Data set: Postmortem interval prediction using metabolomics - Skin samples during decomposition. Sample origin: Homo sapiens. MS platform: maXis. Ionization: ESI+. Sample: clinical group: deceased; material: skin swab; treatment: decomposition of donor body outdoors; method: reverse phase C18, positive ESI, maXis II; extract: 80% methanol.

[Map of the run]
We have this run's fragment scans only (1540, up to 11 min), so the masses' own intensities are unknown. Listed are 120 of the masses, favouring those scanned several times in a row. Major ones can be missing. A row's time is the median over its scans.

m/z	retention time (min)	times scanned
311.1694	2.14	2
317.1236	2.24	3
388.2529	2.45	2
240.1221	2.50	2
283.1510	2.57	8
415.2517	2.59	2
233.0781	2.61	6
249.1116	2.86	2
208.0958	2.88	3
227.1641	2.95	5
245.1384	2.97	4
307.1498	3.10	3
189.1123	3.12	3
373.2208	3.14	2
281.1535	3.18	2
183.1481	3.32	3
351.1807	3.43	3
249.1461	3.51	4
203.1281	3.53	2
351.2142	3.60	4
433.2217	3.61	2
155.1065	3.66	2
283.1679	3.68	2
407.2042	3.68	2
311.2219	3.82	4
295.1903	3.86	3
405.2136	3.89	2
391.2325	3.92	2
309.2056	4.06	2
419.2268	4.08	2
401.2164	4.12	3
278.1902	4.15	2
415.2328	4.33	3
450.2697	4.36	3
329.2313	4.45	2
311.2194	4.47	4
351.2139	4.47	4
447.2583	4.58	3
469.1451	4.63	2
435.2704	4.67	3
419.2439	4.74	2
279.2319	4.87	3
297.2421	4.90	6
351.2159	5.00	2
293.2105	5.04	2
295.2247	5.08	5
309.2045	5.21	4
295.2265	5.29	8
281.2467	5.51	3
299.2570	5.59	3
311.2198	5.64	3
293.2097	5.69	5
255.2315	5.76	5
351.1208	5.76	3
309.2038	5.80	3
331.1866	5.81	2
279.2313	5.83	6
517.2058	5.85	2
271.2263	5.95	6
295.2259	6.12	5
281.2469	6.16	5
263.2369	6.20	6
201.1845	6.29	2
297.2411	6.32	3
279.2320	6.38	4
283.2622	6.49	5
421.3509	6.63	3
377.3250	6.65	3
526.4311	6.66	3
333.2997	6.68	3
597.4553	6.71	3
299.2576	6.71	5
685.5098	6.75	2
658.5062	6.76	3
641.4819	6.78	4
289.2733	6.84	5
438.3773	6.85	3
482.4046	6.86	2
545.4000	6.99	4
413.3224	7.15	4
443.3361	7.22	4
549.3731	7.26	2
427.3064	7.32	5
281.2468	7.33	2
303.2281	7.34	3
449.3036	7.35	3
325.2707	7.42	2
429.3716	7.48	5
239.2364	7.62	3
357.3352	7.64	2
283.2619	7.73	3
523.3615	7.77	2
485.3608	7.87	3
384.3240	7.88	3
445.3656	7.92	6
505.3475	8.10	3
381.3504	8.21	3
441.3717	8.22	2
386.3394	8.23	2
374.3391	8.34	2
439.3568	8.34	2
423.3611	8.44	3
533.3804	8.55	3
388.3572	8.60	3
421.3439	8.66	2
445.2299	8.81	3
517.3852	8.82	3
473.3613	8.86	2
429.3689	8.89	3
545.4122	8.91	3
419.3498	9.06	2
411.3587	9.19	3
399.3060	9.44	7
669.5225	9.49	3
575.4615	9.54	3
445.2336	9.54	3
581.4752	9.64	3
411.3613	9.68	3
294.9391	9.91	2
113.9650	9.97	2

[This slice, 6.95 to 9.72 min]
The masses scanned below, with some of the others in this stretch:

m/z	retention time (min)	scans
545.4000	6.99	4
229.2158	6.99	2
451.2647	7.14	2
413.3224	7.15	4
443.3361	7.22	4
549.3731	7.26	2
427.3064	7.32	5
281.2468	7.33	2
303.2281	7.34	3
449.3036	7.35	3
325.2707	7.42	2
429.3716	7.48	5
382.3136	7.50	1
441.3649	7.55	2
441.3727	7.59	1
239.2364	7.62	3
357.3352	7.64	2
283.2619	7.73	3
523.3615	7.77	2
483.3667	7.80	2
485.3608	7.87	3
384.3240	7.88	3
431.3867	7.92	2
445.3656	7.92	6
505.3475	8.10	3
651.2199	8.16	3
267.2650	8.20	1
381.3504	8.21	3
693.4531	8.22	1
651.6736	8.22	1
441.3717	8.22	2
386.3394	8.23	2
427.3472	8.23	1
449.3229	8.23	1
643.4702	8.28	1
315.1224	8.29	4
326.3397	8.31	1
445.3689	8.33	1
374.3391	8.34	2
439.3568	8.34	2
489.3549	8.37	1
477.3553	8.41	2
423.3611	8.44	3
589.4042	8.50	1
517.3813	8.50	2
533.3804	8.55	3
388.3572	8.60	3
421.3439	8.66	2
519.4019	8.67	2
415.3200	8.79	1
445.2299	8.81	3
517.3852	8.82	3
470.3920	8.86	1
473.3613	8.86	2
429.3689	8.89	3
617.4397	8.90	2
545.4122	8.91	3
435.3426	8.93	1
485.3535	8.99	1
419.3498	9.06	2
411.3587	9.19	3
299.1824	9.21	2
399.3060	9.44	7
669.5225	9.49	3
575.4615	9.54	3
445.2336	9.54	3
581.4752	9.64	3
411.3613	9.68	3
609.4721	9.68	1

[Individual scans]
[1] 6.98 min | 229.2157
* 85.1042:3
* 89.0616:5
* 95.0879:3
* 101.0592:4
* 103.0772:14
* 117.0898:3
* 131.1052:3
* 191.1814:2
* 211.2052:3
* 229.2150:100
Ion formula C14H29O2+; adduct and structure open. Estimated probability 0.97. Class: Fatty Acyls.
Annotated peaks:
- m/z 101.0592 C5H9O2+
- m/z 103.0772 C5H11O2+
- m/z 117.0898 C6H13O2+
- m/z 131.1052 C7H15O2+ (loss of C7H14)
- m/z 211.2052 C14H27O+ (loss of H2O)
- m/z 229.2150 C14H29O2+ (precursor)
Ranked candidates for C14H28O2 [M+H]+:
- Ethyl dodecanoate, CCCCCCCCCCCC(=O)OCC: 0.23
- Methyl tridecanoate, CCCCCCCCCCCCC(=O)OC: 0.08
- Dodecyl acetate, CCCCCCCCCCCCOC(C)=O: 0.05
- not listed: 0.64

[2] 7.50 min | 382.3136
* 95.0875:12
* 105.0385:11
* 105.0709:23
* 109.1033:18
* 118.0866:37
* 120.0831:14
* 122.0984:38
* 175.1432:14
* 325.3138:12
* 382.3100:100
Ion formula C26H40NO+; adduct and structure open. This scan alone may not settle the call. Some main peaks are unassigned, so the spectrum may be mixed.

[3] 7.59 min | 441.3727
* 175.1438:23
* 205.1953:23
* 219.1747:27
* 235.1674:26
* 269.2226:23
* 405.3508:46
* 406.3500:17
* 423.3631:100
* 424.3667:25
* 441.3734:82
Likely formula C30H48O2 ([M+H]+, ion C30H49O2+). Estimated probability 0.93.
Annotated peaks:
- m/z 205.1953 C15H25+
- m/z 219.1747 C15H23O+
- m/z 235.1674 C15H23O2+
- m/z 405.3508 C30H45+ (loss of 2 H2O)
- m/z 423.3631 C30H47O+ (loss of H2O)
- m/z 441.3734 C30H49O2+ (precursor)

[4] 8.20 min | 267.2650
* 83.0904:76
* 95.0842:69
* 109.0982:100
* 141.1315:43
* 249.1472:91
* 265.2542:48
Ion formula probably C18H35O+. This scan alone may not settle the call.

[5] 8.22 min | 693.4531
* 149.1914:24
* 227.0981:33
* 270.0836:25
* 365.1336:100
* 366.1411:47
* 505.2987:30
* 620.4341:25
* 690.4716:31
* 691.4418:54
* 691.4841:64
Ion formula C37H66NaO10+; adduct and structure open. This ion alone may not settle the call.

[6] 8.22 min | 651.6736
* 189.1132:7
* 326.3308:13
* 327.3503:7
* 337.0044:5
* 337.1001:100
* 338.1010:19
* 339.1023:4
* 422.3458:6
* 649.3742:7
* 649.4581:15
Ion formula probably C42H87N2O2+. This ion alone may not settle the call.

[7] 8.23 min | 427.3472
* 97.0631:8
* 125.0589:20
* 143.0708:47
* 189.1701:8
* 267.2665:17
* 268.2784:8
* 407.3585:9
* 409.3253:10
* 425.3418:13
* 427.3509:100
Formula: undetermined. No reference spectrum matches.

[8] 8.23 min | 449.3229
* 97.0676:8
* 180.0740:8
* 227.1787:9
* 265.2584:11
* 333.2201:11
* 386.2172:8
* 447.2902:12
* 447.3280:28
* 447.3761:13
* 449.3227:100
Ion formula C25H46NaO5+; adduct and structure open. This ion alone may not settle the call.

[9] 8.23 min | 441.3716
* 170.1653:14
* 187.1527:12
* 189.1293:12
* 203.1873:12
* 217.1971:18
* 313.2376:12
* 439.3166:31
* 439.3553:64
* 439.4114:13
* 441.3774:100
Ion formula probably C30H49O2+.

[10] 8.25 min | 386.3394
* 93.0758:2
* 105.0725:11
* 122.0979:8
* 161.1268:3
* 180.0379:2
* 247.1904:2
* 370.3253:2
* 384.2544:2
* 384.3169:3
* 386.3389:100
Ion formula probably C26H44NO+.

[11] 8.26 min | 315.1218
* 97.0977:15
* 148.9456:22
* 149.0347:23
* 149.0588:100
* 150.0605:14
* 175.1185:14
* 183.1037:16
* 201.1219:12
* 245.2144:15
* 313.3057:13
Ion formula probably C18H19O5+. This scan alone may not settle the call.

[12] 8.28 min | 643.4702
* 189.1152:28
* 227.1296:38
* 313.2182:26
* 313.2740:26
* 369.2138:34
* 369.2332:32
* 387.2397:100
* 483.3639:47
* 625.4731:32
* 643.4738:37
Ion formula probably C36H67O9+. This scan alone may not settle the call.

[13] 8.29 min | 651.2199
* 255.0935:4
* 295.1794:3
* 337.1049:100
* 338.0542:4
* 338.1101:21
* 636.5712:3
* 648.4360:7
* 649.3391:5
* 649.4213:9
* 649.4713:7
Ion formula probably C36H36NaO10+. This scan alone may not settle the call. Estimated probability 0.81.

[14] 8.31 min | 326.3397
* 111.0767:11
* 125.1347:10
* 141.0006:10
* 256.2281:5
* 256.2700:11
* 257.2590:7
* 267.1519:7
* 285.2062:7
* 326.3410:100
Ion formula probably C21H44NO+. This scan alone may not settle the call.

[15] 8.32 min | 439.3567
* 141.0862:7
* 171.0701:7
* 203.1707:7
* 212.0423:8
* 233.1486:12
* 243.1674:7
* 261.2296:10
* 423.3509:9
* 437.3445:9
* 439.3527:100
Ion formula probably C30H47O2+. This scan alone may not settle the call.

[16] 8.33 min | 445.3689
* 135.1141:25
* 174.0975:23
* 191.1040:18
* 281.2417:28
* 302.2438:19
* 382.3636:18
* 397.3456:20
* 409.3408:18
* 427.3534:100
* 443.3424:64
Ion formula probably C29H49O3+. This scan alone may not settle the call. Some main peaks are unassigned, so the spectrum may be mixed.

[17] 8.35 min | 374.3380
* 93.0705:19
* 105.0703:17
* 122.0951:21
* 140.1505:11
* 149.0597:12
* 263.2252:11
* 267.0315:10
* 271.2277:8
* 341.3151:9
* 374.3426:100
Likely formula C25H43NO ([M+H]+, ion C25H44NO+). This scan alone may not settle the call. Estimated probability 0.77.
Annotated peaks:
- m/z 93.0705 C7H9+
- m/z 105.0703 C8H9+
- m/z 122.0951 C8H12N+
- m/z 374.3426 C25H44NO+ (precursor)
Ranked candidates for C25H43NO [M+H]+:
- CCCCCCCCCCCCCCCCC(=O)NCCc1ccccc1 (in silico): 0.10
- not listed: 0.90

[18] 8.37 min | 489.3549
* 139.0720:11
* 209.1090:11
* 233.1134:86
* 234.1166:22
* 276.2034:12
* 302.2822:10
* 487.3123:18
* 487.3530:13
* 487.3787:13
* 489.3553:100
Likely formula C28H50O5 ([M+Na]+, ion C28H50NaO5+). This scan alone may not settle the call. Estimated probability 0.91.
Annotated peaks:
- m/z 139.0720 C6H12NaO2+
- m/z 233.1134 C12H18NaO3+
- m/z 489.3553 C28H50NaO5+ (precursor)

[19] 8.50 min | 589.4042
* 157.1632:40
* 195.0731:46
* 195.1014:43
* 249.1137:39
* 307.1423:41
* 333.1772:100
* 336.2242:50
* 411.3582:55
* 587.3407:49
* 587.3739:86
Formula: undetermined. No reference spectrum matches.

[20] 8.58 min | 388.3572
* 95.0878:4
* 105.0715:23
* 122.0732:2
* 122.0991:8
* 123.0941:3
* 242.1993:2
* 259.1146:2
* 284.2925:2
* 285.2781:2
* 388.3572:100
Ion formula C26H46NO+; adduct and structure open. Estimated probability 0.96.
Annotated peaks:
- m/z 105.0715 C8H9+
- m/z 284.2925 C18H38NO+
- m/z 388.3572 C26H46NO+ (precursor)

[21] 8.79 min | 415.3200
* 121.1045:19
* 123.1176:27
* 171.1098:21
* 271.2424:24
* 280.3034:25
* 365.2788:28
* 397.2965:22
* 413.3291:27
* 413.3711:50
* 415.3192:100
Ion formula probably C27H43O3+. This ion alone may not settle the call. Some main peaks are unassigned, so the spectrum may be mixed.

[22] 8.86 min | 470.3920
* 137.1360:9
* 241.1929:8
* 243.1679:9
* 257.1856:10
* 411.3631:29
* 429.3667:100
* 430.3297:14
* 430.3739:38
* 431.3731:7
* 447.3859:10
Tentative formulas, best first: C26H52N3O4+, score 0.41. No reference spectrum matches.

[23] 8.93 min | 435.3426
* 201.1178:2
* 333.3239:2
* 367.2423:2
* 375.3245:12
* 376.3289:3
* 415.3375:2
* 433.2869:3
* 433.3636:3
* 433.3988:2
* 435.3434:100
Neutral losses: HF to 415.3375, C2H4O2 to 375.3245. Formula: undetermined. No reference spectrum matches.

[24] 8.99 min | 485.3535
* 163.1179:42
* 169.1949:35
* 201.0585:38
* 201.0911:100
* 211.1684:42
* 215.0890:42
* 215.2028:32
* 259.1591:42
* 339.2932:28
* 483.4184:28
Ion formula probably C31H50O2P+. Possibly formed in the source.

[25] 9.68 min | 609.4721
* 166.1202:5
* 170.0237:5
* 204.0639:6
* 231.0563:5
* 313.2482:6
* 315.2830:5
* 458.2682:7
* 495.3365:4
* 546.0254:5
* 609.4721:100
Ion formula probably C34H66NaO7+. This ion alone may not settle the call.

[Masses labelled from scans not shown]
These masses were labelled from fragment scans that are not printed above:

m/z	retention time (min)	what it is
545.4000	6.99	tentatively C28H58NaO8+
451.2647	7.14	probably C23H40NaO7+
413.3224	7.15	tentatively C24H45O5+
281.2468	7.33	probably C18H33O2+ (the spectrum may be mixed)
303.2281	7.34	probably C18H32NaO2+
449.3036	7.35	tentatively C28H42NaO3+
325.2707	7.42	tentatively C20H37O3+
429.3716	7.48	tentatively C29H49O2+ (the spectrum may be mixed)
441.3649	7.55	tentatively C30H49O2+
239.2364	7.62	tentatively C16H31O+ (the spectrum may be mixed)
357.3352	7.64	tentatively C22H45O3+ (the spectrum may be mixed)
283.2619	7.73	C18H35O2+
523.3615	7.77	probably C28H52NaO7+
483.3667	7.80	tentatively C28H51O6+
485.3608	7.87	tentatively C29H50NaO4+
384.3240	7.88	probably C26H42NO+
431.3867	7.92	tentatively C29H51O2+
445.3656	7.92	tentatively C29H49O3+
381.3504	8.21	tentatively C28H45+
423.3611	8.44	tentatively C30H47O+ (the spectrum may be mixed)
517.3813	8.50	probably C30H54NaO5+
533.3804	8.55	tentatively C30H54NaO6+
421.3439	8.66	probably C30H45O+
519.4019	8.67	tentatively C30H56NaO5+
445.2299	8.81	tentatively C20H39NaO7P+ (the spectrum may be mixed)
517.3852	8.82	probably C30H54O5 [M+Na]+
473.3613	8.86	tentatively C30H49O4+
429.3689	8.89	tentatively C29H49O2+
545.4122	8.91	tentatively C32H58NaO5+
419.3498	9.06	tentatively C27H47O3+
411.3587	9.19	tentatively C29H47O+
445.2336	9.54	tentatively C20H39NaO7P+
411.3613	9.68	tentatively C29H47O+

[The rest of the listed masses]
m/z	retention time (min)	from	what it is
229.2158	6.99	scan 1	C14H29O2+
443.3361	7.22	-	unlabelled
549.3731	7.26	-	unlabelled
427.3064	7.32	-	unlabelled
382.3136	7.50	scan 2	probably C26H40NO+ (the spectrum may be mixed)
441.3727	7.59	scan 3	probably C30H48O2 [M+H]+
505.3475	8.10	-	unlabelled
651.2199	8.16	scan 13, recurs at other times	tentatively C36H36NaO10+ (perhaps background, or a peak's tail)
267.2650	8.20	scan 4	tentatively C18H35O+
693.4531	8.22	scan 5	probably C37H66NaO10+
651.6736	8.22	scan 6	tentatively C42H87N2O2+
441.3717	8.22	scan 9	tentatively C30H49O2+
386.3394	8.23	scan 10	tentatively C26H44NO+
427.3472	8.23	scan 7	unlabelled
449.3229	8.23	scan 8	probably C25H46NaO5+
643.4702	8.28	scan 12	tentatively C36H67O9+
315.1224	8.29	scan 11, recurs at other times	tentatively C18H19O5+ (perhaps background, or a peak's tail)
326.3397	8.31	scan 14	tentatively C21H44NO+
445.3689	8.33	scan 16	tentatively C29H49O3+ (the spectrum may be mixed)
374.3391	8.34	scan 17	probably C25H43NO [M+H]+
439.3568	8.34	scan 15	tentatively C30H47O2+
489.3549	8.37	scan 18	probably C28H50O5 [M+Na]+
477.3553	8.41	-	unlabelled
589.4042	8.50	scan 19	unlabelled
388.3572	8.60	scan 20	C26H46NO+
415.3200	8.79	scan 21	tentatively C27H43O3+ (the spectrum may be mixed)
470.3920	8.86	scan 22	unlabelled
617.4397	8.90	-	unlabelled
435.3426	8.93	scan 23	unlabelled
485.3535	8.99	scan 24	tentatively C31H50O2P+
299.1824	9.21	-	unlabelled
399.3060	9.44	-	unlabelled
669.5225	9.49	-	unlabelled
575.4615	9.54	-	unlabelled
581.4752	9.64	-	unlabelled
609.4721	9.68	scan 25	tentatively C34H66NaO7+